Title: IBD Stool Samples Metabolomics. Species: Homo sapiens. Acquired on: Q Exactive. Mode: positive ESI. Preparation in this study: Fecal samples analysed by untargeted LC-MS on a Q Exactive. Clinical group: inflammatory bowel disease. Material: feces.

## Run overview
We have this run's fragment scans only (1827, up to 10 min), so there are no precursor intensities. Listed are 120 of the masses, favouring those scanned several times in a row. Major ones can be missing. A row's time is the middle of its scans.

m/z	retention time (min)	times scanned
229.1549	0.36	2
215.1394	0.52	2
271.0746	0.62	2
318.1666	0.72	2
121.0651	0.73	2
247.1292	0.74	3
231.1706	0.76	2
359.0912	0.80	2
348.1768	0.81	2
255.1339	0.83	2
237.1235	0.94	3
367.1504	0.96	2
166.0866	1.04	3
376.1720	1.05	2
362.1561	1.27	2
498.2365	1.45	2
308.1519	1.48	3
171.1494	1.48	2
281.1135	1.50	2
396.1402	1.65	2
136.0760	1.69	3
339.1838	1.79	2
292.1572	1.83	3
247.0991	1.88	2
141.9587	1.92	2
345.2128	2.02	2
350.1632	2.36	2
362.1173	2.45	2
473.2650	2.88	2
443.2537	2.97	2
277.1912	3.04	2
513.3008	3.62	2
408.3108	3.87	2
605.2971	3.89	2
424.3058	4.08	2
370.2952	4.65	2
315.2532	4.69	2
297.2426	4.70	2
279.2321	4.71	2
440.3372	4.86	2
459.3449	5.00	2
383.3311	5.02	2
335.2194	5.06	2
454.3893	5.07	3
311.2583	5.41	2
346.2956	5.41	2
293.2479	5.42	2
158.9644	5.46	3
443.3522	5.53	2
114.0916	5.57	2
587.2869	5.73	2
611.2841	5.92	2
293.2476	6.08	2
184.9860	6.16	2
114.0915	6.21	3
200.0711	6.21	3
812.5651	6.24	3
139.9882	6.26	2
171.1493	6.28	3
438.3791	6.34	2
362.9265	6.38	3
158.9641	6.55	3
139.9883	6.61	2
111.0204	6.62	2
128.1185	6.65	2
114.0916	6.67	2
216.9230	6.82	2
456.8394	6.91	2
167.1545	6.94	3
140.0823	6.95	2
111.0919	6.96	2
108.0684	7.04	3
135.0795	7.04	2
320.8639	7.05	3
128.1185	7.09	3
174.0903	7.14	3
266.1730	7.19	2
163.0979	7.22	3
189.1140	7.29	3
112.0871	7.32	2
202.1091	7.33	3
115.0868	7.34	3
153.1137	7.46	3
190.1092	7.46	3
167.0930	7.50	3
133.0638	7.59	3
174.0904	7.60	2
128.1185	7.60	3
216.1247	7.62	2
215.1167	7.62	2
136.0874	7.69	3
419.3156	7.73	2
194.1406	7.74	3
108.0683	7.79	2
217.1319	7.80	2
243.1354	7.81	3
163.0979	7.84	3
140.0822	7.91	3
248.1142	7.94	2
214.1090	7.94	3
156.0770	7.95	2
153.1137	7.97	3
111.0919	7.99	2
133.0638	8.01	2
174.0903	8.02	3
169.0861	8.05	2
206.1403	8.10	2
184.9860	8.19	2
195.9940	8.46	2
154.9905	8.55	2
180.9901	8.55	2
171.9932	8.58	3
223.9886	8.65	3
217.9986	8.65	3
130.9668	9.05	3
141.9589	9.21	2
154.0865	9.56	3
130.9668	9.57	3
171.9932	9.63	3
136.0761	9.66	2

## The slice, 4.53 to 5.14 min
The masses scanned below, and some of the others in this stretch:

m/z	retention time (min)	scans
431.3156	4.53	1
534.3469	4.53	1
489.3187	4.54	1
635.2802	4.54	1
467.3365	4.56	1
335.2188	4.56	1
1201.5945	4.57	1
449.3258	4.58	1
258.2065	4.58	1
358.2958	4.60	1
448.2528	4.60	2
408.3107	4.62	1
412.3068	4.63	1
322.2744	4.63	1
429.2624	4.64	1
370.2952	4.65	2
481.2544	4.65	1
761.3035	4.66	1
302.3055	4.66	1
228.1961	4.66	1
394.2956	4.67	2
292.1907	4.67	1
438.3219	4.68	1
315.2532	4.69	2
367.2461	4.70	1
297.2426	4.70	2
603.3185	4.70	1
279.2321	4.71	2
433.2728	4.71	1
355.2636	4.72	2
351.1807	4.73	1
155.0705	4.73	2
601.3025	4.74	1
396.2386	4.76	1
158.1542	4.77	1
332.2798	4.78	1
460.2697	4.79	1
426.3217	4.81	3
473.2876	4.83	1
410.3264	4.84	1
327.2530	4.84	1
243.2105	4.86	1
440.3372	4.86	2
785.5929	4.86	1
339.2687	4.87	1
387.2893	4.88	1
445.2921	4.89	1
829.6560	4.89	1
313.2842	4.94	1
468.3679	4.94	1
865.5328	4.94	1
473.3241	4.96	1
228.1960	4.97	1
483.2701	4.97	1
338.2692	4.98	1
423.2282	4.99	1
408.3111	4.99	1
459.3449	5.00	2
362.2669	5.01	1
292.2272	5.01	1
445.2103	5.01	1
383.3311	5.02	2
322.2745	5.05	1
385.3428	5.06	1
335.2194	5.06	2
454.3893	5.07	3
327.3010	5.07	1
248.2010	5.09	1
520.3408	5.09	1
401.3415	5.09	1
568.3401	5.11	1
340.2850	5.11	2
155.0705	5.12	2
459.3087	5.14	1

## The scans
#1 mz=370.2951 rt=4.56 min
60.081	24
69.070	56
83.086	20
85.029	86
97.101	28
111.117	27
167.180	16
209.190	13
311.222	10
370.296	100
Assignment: Lipid: CAR 14:1 (C21H39NO4, [M+H]+).
Peak assignments:
- 60.081: C3H10N+
- 69.070: C5H9+
- 83.086: C6H11+
- 85.029: C4H5O2+
- 97.101: C7H13+
- 111.117: C8H15+
- 167.180: C12H23+
- 209.190: C14H25O+
- 311.222: C18H31O4+ loss of C3H9N
- 370.296: C21H40NO4+ precursor

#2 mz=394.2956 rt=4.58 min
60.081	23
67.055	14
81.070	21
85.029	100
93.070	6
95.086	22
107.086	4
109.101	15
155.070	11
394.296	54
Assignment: Ion formula C23H40NO4+; adduct and structure open. Likely class: Fatty Acyls.
Peak assignments:
- 60.081: C3H10N+
- 67.055: C5H7+
- 81.070: C6H9+
- 85.029: C4H5O2+
- 93.070: C7H9+
- 95.086: C7H11+
- 107.086: C8H11+
- 109.101: C8H13+
- 155.070: C8H11O3+
- 394.296: C23H40NO4+ precursor

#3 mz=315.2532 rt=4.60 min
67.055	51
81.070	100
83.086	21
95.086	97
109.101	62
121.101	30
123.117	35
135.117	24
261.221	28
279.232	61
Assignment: A weak lead: FA 18:1;O2, C18H34O4, [M+H]+.
Peak assignments:
- 67.055: C5H7+
- 81.070: C6H9+
- 83.086: C6H11+
- 95.086: C7H11+
- 109.101: C8H13+
- 121.101: C9H13+
- 123.117: C9H15+
- 135.117: C10H15+
- 261.221: C18H29O+ loss of 3 H2O
- 279.232: C18H31O2+ loss of 2 H2O

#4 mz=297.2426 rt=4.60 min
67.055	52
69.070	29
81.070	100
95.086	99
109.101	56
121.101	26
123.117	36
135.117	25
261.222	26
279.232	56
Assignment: Comes out with scan 3, and together they fit one molecule, C18H34O4, as [M+H]+ there and [M+H-H2O]+ here. The ion is then C18H33O3+.
Peak assignments:
- 67.055: C5H7+
- 69.070: C5H9+
- 81.070: C6H9+
- 95.086: C7H11+
- 109.101: C8H13+
- 121.101: C9H13+
- 123.117: C9H15+
- 135.117: C10H15+
- 261.222: C18H29O+ loss of 2 H2O
- 279.232: C18H31O2+ loss of H2O

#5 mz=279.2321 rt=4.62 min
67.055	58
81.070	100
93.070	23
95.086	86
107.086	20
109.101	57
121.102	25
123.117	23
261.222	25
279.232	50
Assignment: Elutes with scan 3, and together they fit one molecule, C18H34O4, as [M+H]+ there and [M+H-2H2O]+ here. So this ion is probably C18H31O2+.
Peak assignments:
- 67.055: C5H7+
- 81.070: C6H9+
- 93.070: C7H9+
- 95.086: C7H11+
- 107.086: C8H11+
- 109.101: C8H13+
- 121.102: C9H13+
- 123.117: C9H15+
- 261.222: C18H29O+ loss of H2O
- 279.232: C18H31O2+ precursor

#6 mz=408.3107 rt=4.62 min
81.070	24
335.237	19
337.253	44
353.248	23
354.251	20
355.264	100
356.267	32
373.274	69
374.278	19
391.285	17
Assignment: Ion formula C24H42NO4+; adduct and structure open. Likely class: Steroids and steroid derivatives.
Peak assignments:
- 81.070: C6H9+
- 337.253: C24H33O+
- 355.264: C24H35O2+ loss of 2 H2O + NH3
- 373.274: C24H37O3+ loss of H2O + NH3
- 391.285: C24H39O4+ loss of NH3

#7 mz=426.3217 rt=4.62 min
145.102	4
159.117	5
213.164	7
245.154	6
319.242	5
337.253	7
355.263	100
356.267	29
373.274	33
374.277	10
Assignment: [M+NH4]+, C24H40O5, C1(O)CC2C(C(O)CC3CC(O)CCC32C)C2CCC(C(C)CCC(=O)O)C12C, cholic acid [level 2].
Peak assignments:
- 145.102: C11H13+
- 159.117: C12H15+
- 213.164: C16H21+
- 337.253: C24H33O+
- 355.263: C24H35O2+
- 373.274: C24H37O3+ loss of 2 H2O + NH3

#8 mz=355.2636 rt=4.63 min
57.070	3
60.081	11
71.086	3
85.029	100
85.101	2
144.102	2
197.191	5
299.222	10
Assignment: Ion formula C24H35O2+; adduct and structure open. Another ion of the same compound would help confirm this.
Peak assignments:
- 85.029: C4H5O2+
- 197.191: C13H25O+

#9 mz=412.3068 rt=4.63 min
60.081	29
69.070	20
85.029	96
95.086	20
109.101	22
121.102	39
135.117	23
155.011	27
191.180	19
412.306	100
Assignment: [M+H]+ of CAR 16:2;O, C23H41NO5 (rule-based lipid annotation).
Peak assignments:
- 60.081: C3H10N+
- 69.070: C5H9+
- 85.029: C4H5O2+
- 95.086: C7H11+
- 109.101: C8H13+
- 121.102: C9H13+
- 135.117: C10H15+
- 191.180: C14H23+
- 412.306: C23H42NO5+ precursor

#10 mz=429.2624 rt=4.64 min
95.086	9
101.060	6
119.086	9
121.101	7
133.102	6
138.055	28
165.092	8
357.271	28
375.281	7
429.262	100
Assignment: Best ion formula, uncertain: C24H38NaO5+. Another ion of the same compound would help confirm this.
Peak assignments:
- 95.086: C7H11+
- 101.060: C5H9O2+
- 119.086: C9H11+
- 121.101: C9H13+
- 133.102: C10H13+
- 165.092: C10H13O2+
- 429.262: C24H38NaO5+ precursor

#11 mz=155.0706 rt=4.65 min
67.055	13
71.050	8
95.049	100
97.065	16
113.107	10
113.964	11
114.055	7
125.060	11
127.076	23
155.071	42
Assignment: Ion formula C8H11O3+; adduct and structure open.
Peak assignments:
- 67.055: C5H7+ loss of C3H4O3
- 71.050: C4H7O+ loss of C4H4O2
- 95.049: C6H7O+ loss of C2H4O2
- 97.065: C6H9O+ loss of C2H2O2
- 125.060: C7H9O2+ loss of CH2O
- 127.076: C7H11O2+ loss of CO
- 155.071: C8H11O3+ precursor

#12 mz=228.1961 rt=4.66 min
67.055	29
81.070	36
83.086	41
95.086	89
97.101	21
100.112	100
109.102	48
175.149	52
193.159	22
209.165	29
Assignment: Ion formula C13H26NO2+; adduct and structure open.
Peak assignments:
- 67.055: C5H7+
- 81.070: C6H9+
- 83.086: C6H11+
- 95.086: C7H11+
- 97.101: C7H13+
- 100.112: C6H14N+
- 109.102: C8H13+
- 175.149: C13H19+ loss of 2 H2O + NH3
- 193.159: C13H21O+ loss of H2O + NH3

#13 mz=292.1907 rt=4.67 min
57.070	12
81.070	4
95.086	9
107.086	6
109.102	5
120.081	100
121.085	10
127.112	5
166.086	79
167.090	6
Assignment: Neutral formula C17H25NO3 ([M+H]+); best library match Phe-C8:0, SMILES CCCCCCCC(=O)NC(Cc1ccccc1)C(=O)O.
Peak assignments:
- 57.070: C4H9+ (*CCCC)
- 109.102: C8H13+
- 120.081: C8H10N+ phenylalanine immonium
- 127.112: C8H15O+ (*C(=O)CCCCCCC)
- 166.086: C9H12NO2+ (*NC(Cc1ccccc1)C(=O)O)

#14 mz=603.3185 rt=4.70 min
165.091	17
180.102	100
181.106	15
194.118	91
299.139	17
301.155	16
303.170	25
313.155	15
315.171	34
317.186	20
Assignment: C34H43N4O6+; most likely C34H42N4O6 as [M+H]+. No structure assigned. Likely class: Tetrapyrroles and derivatives.
Peak assignments:
- 165.091: C10H13O2+
- 180.102: C10H14NO2+
- 194.118: C11H16NO2+
- 299.139: C17H19N2O3+
- 301.155: C17H21N2O3+
- 303.170: C17H23N2O3+
- 313.155: C18H21N2O3+
- 315.171: C18H23N2O3+
- 317.186: C18H25N2O3+
Ranked candidates for C34H42N4O6 [M+H]+:
- C=CC1=C(C)C(Cc2[nH]c(Cc3[nH]c(CC4NC(=O)C(C)=C4C=C)c(C)c3CCC(=O)O)c(CCC(=O)OC)c2C)NC1=O (in silico) (0.06)
- C=CC1=C(C)C(Cc2[nH]c(Cc3[nH]c(CC4NC(=O)C(C)=C4C=C)c(C)c3CCC(=O)OC)c(CCC(=O)O)c2C)NC1=O (in silico) (0.05)
- C=CC1=C(C)C(Cc2[nH]c(Cc3[nH]c(CC4NC(=O)C(C=C)=C4C)c(C)c3CCC(=O)OC)c(CCC(=O)O)c2C)NC1=O (in silico) (0.03)
- not listed (0.86)

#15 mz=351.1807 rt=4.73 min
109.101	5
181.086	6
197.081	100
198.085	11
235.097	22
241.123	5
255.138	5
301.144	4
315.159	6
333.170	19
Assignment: C19H27O6+; most likely C19H26O6 as [M+H]+. No structure assigned.
Peak assignments:
- 109.101: C8H13+
- 181.086: C10H13O3+
- 197.081: C10H13O4+
- 235.097: C13H15O4+
- 241.123: C16H17O2+
- 255.138: C17H19O2+
- 301.144: C18H21O4+
- 315.159: C19H23O4+ loss of 2 H2O
- 333.170: C19H25O5+ loss of H2O

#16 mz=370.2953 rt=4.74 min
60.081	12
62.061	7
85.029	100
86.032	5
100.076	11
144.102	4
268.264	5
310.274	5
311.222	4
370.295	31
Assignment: Lipid: CAR 14:1 (C21H39NO4, [M+H]+).
Peak assignments:
- 60.081: C3H10N+
- 62.061: C2H8NO+
- 85.029: C4H5O2+
- 100.076: C5H10NO+
- 268.264: C17H34NO+
- 310.274: C19H36NO2+ loss of C2H4O2
- 311.222: C18H31O4+ loss of C3H9N
- 370.295: C21H40NO4+ precursor

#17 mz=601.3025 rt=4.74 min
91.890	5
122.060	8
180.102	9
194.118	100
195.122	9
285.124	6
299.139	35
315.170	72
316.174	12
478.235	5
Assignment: C34H41N4O6+; most likely C34H40N4O6 as [M+H]+. No structure assigned. Likely class: Tetrapyrroles and derivatives.
Peak assignments:
- 122.060: C7H8NO+
- 180.102: C10H14NO2+
- 194.118: C11H16NO2+
- 285.124: C16H17N2O3+
- 299.139: C17H19N2O3+
- 315.170: C18H23N2O3+
- 478.235: C27H32N3O5+

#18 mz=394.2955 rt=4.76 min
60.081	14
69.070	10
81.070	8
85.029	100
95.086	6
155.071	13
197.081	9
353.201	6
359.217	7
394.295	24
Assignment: Ion formula C23H40NO4+; adduct and structure open.
Peak assignments:
- 60.081: C3H10N+
- 69.070: C5H9+
- 81.070: C6H9+
- 85.029: C4H5O2+
- 95.086: C7H11+
- 155.071: C8H11O3+
- 197.081: C10H13O4+
- 394.295: C23H40NO4+ precursor

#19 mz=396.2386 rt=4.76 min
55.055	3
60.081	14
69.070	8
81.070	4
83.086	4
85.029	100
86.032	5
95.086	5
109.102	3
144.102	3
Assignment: Fragments are those of a acylcarnitine. Mass fits CAR 14:4;O2, C21H33NO6, as [M+H]+.
Peak assignments:
- 60.081: C3H10N+
- 69.070: C5H9+
- 85.029: C4H5O2+
- 95.086: C7H11+

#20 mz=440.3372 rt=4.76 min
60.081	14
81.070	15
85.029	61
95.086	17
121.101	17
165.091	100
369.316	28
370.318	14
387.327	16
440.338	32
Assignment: acylcarnitine; CAR 18:2;O; C25H45NO5; [M+H]+.
Peak assignments:
- 60.081: C3H10N+
- 81.070: C6H9+
- 85.029: C4H5O2+
- 95.086: C7H11+
- 121.101: C9H13+
- 165.091: C10H13O2+
- 440.338: C25H46NO5+ precursor

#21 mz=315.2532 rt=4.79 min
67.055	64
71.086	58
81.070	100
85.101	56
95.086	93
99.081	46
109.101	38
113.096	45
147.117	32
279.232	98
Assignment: Ion formula C18H35O4+; adduct and structure open.
Peak assignments:
- 67.055: C5H7+
- 71.086: C5H11+
- 81.070: C6H9+
- 85.101: C6H13+
- 95.086: C7H11+
- 99.081: C6H11O+
- 109.101: C8H13+
- 113.096: C7H13O+
- 147.117: C11H15+
- 279.232: C18H31O2+ loss of 2 H2O

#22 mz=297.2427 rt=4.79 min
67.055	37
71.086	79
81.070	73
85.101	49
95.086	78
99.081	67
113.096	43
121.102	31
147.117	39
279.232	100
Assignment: Appears at about the same time as scan 3, and the two masses fit one molecule, C18H34O4, as [M+H]+ there and [M+H-H2O]+ here. That would make the ion C18H33O3+.
Peak assignments:
- 67.055: C5H7+
- 71.086: C5H11+
- 81.070: C6H9+
- 85.101: C6H13+
- 95.086: C7H11+
- 99.081: C6H11O+
- 113.096: C7H13O+
- 121.102: C9H13+
- 147.117: C11H15+
- 279.232: C18H31O2+ loss of H2O

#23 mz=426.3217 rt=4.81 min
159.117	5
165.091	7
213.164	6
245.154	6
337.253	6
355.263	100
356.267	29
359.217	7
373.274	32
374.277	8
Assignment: Putatively cholic acid (C24H40O5, [M+NH4]+): CC(CCC(=O)O)C1CCC2C3C(O)CC4CC(O)CCC4(C)C3CC(O)C12C.
Peak assignments:
- 159.117: C12H15+
- 213.164: C16H21+
- 337.253: C24H33O+
- 355.263: C24H35O2+
- 373.274: C24H37O3+ loss of 2 H2O + NH3

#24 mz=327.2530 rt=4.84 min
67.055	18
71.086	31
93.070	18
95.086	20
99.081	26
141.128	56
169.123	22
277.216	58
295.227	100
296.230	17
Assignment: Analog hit: FA 18:1;O methyl ester | [M+H-H2O]+ | delta +31.9898 | +O2. That gives C19H35O4+. Treat the relationship as a lead only.
Peak assignments:
- 67.055: C5H7+
- 71.086: C5H11+
- 93.070: C7H9+
- 95.086: C7H11+
- 169.123: C10H17O2+
- 277.216: C18H29O2+
- 295.227: C18H31O3+ loss of CH4O

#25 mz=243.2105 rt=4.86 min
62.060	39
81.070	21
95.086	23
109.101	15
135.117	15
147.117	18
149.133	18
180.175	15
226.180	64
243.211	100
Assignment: Best ion formula, uncertain: C18H27+. The call may need more than this one scan.
Peak assignments:
- 81.070: C6H9+
- 95.086: C7H11+
- 109.101: C8H13+
- 135.117: C10H15+
- 147.117: C11H15+ loss of C7H12
- 149.133: C11H17+ loss of C7H10
- 243.211: C18H27+ precursor

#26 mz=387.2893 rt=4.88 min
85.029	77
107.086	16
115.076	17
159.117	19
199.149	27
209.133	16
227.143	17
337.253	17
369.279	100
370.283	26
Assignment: Ion formula C25H39O3+; adduct and structure open.
Peak assignments:
- 85.029: C4H5O2+
- 107.086: C8H11+
- 115.076: C6H11O2+
- 159.117: C12H15+
- 199.149: C15H19+
- 209.133: C16H17+
- 227.143: C16H19O+
- 337.253: C24H33O+
- 369.279: C25H37O2+ loss of H2O

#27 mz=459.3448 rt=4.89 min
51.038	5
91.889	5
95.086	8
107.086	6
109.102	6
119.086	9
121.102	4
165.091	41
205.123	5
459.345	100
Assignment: C27H48NaO4+; most likely C27H48O4 as [M+Na]+. No structure assigned. Likely class: Steroids and steroid derivatives. Another ion of the same compound would help confirm this.
Peak assignments:
- 95.086: C7H11+
- 107.086: C8H11+
- 109.102: C8H13+
- 119.086: C9H11+
- 121.102: C9H13+
- 165.091: C10H13O2+
- 205.123: C13H17O2+
- 459.345: C27H48NaO4+ precursor

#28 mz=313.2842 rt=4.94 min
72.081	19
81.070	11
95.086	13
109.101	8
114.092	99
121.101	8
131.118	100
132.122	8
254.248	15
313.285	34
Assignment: Ion formula C18H37N2O2+; adduct and structure open.
Peak assignments:
- 72.081: C4H10N+
- 81.070: C6H9+
- 95.086: C7H11+
- 109.101: C8H13+
- 114.092: C6H12NO+
- 121.101: C9H13+
- 131.118: C6H15N2O+
- 254.248: C16H32NO+ loss of C2H5NO
- 313.285: C18H37N2O2+ precursor

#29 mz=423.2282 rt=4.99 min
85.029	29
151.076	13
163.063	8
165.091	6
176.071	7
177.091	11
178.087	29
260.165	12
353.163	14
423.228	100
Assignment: Best ion formula, uncertain: C25H31N2O4+.
Peak assignments:
- 85.029: C4H5O2+
- 151.076: C9H11O2+
- 163.063: C9H9NO2+•
- 165.091: C10H13O2+
- 176.071: C10H10NO2+
- 177.091: C11H13O2+
- 178.087: C10H12NO2+
- 260.165: C16H22NO2+
- 353.163: C21H23NO4+•
- 423.228: C25H31N2O4+ precursor

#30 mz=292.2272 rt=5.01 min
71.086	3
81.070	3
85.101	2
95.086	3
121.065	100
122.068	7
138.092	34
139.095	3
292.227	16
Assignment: [M+H]+, C18H29NO2, C(CCCCC)CCCC(=O)NCCc1ccc(O)cc1, N-[2-(4-hydroxyphenyl)ethyl]decanamide [level 2].
Peak assignments:
- 71.086: C5H11+ (*CCCCC)
- 81.070: C6H9+
- 85.101: C6H13+ (*CCCCCC)
- 95.086: C7H11+
- 121.065: C8H9O+ (*CCc1ccc(O)cc1)
- 138.092: C8H12NO+ (*NCCc1ccc(O)cc1)
- 292.227: C18H30NO2+ precursor

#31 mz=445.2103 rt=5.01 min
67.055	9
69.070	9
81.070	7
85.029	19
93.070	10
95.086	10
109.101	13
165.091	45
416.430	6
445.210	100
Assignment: Small ions: 109.101 C8H13+, 95.086 C7H11+, 93.070 C7H9+, 85.029 C4H5O2+, 81.070 C6H9+, 69.070 C5H9+, 67.055 C5H7+.

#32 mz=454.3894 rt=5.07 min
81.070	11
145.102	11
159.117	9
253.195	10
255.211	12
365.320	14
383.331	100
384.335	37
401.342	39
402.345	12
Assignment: Comes out with scan 27, and the two masses fit one molecule, C27H48O4, as [M+Na]+ there and [M+NH4]+ here. [M+NH4]+ of C27H48O4: 5beta-cholestane-3alpha,7alpha,12alpha,26-tetrol, CC(CO)CCCC(C)C1CCC2C3C(O)CC4CC(O)CCC4(C)C3CC(O)C12C, or an isomer much like it.
Peak assignments:
- 81.070: C6H9+
- 145.102: C11H13+
- 159.117: C12H15+
- 365.320: C27H41+
- 383.331: C27H43O+
- 401.342: C27H45O2+ loss of 2 H2O + NH3
Ranked candidates for C27H48O4 [M+NH4]+:
- 5beta-cholestane-3alpha,7alpha,12alpha,26-tetrol, CC(CO)CCCC(C)C1CCC2C3C(O)CC4CC(O)CCC4(C)C3CC(O)C12C (0.42)
- 5beta-Cholestane-3alpha,7alpha,12alpha,23-tetrol, CC(C)CC(O)CC(C)C1CCC2C3C(O)CC4CC(O)CCC4(C)C3CC(O)C12C (0.05)
- Cholestane-3,7,12,25-tetrol, CC(CCCC(C)(C)O)C1CCC2C3C(O)CC4CC(O)CCC4(C)C3CC(O)C12C (0.04)
- 5alpha-Cholestane-3alpha,7alpha,16alpha,26-tetrol, CC(CO)CCCC(C)C1C(O)CC2C3C(O)CC4CC(O)CCC4(C)C3CCC21C (0.04)
- 5beta-cholestane-3alpha,7alpha,12alpha,24-tetrol, CC(C)C(O)CCC(C)C1CCC2C3C(O)CC4CC(O)CCC4(C)C3CC(O)C12C (0.03)
- not listed (0.42)

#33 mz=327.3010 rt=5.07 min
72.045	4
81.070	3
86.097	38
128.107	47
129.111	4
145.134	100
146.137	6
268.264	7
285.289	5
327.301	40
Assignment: C19H39N2O2+; most likely C19H38N2O2 as [M+H]+. No structure assigned.
Peak assignments:
- 86.097: C5H12N+
- 128.107: C7H14NO+
- 145.134: C7H17N2O+
- 268.264: C17H34NO+ loss of C2H5NO
- 327.301: C19H39N2O2+ precursor
Ranked candidates for C19H38N2O2 [M+H]+:
- CCCCCCCCCCCC(=O)NCCCCCNC(C)=O (in silico) (0.21)
- not listed (0.79)

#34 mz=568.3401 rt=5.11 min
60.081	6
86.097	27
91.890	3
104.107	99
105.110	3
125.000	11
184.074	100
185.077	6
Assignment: [M+H]+ of LPC 22:6, C30H50NO7P (rule-based lipid annotation).
Peak assignments:
- 60.081: C3H10N+
- 86.097: C5H12N+
- 104.107: C5H14NO+
- 125.000: C2H6O4P+
- 184.074: C5H15NO4P+

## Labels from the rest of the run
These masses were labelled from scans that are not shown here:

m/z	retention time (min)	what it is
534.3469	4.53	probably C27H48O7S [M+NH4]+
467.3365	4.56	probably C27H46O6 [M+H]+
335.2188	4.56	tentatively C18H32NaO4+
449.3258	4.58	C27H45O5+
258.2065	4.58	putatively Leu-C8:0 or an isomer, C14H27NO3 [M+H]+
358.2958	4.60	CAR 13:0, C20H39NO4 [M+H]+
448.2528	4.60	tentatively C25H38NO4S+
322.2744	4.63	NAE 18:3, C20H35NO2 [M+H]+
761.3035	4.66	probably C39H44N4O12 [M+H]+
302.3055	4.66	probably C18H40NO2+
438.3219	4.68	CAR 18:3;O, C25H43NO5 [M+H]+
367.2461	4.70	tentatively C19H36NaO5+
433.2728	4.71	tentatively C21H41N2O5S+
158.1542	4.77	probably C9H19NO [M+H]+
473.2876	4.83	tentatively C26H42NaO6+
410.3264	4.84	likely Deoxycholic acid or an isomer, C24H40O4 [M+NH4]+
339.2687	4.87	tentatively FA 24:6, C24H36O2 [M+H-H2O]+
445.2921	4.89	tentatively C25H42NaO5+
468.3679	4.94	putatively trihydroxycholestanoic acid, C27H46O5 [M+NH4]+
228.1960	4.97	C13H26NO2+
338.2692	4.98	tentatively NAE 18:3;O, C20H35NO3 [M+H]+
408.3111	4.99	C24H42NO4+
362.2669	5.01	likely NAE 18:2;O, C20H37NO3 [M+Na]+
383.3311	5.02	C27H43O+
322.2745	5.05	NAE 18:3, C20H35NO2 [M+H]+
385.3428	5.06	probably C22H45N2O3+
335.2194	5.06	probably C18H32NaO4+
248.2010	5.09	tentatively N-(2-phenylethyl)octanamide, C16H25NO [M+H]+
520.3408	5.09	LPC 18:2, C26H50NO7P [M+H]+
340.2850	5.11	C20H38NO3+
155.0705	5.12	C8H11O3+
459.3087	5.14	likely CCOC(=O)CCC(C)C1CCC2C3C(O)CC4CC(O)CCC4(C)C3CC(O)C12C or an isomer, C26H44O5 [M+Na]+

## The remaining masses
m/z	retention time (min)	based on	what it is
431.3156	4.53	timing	probably [M+H-2H2O]+ of the molecule that gives 467.3365 (C27H46O6)
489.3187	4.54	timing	probably [M+Na]+ of the molecule that gives 467.3365 (C27H46O6)
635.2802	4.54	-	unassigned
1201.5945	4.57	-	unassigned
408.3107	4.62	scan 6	C24H42NO4+
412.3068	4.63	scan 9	CAR 16:2;O, C23H41NO5 [M+H]+
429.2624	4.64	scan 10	tentatively C24H38NaO5+
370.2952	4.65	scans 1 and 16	CAR 14:1, C21H39NO4 [M+H]+
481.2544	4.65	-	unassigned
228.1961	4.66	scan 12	C13H26NO2+
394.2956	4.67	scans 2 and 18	C23H40NO4+
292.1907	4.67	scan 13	putatively Phe-C8:0, C17H25NO3 [M+H]+
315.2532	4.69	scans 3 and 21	tentatively FA 18:1;O2, C18H34O4 [M+H]+
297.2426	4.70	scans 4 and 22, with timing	probably [M+H-H2O]+ of the molecule that gives 315.2532 (tentatively FA 18:1;O2)
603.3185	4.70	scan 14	probably C34H42N4O6 [M+H]+
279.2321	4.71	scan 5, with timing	probably [M+H-2H2O]+ of the molecule that gives 315.2532 (tentatively FA 18:1;O2)
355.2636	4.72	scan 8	probably C24H35O2+
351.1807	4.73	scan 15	probably C19H26O6 [M+H]+
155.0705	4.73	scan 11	C8H11O3+
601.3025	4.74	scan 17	probably C34H40N4O6 [M+H]+
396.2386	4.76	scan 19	CAR 14:4;O2, C21H33NO6 [M+H]+
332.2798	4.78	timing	probably [M+NH4]+ of the molecule that gives 315.2532 (tentatively FA 18:1;O2)
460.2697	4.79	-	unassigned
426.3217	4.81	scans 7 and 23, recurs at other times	putatively cholic acid, C24H40O5 [M+NH4]+ (perhaps background, or a peak's tail)
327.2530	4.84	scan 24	C19H35O4+
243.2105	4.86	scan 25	tentatively C18H27+
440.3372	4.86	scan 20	CAR 18:2;O, C25H45NO5 [M+H]+
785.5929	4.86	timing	probably [2M+H]+ of the molecule that gives 410.3264 (likely Deoxycholic acid or an isomer)
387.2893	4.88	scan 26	C25H39O3+
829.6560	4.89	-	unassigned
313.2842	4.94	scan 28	C18H37N2O2+
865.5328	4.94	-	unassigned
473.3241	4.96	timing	probably [M+Na]+ of the molecule that gives 468.3679 (putatively trihydroxycholestanoic acid)
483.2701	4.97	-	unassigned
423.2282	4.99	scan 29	tentatively C25H31N2O4+
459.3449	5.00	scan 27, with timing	probably [M+Na]+ of the molecule that gives 454.3893 (C27H48O4)
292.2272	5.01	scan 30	putatively N-[2-(4-hydroxyphenyl)ethyl]decanamide, C18H29NO2 [M+H]+
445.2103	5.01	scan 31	unassigned
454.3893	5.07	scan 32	5beta-cholestane-3alpha,7alpha,12alpha,26-tetrol or an isomer, C27H48O4 [M+NH4]+
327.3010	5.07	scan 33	probably C19H38N2O2 [M+H]+
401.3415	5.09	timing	probably [M+H-2H2O]+ of the molecule that gives 454.3893 (C27H48O4)
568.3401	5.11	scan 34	LPC 22:6, C30H50NO7P [M+H]+

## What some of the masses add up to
- At 4.56 min, 3 masses probably come from one molecule, C27H46O6: 467.3365 [M+H]+, 489.3187 [M+Na]+ and 431.3156 [M+H-2H2O]+.
- At 4.69 min, 4 masses probably come from one molecule, tentatively FA 18:1;O2 (C18H34O4): 315.2532 [M+H]+, 332.2798 [M+NH4]+, 297.2426 [M+H-H2O]+ and 279.2321 [M+H-2H2O]+.
- At 4.84 min, 2 masses probably come from one molecule, likely Deoxycholic acid or an isomer (C24H40O4): 410.3264 [M+NH4]+ and 785.5929 [2M+H]+.
- At 4.94 min, 2 masses probably come from one molecule, putatively trihydroxycholestanoic acid (C27H46O5): 468.3679 [M+NH4]+ and 473.3241 [M+Na]+.
- At 5.07 min, 3 masses probably come from one molecule, 5beta-cholestane-3alpha,7alpha,12alpha,26-tetrol or an isomer (C27H48O4): 454.3893 [M+NH4]+, 459.3449 [M+Na]+ and 401.3415 [M+H-2H2O]+.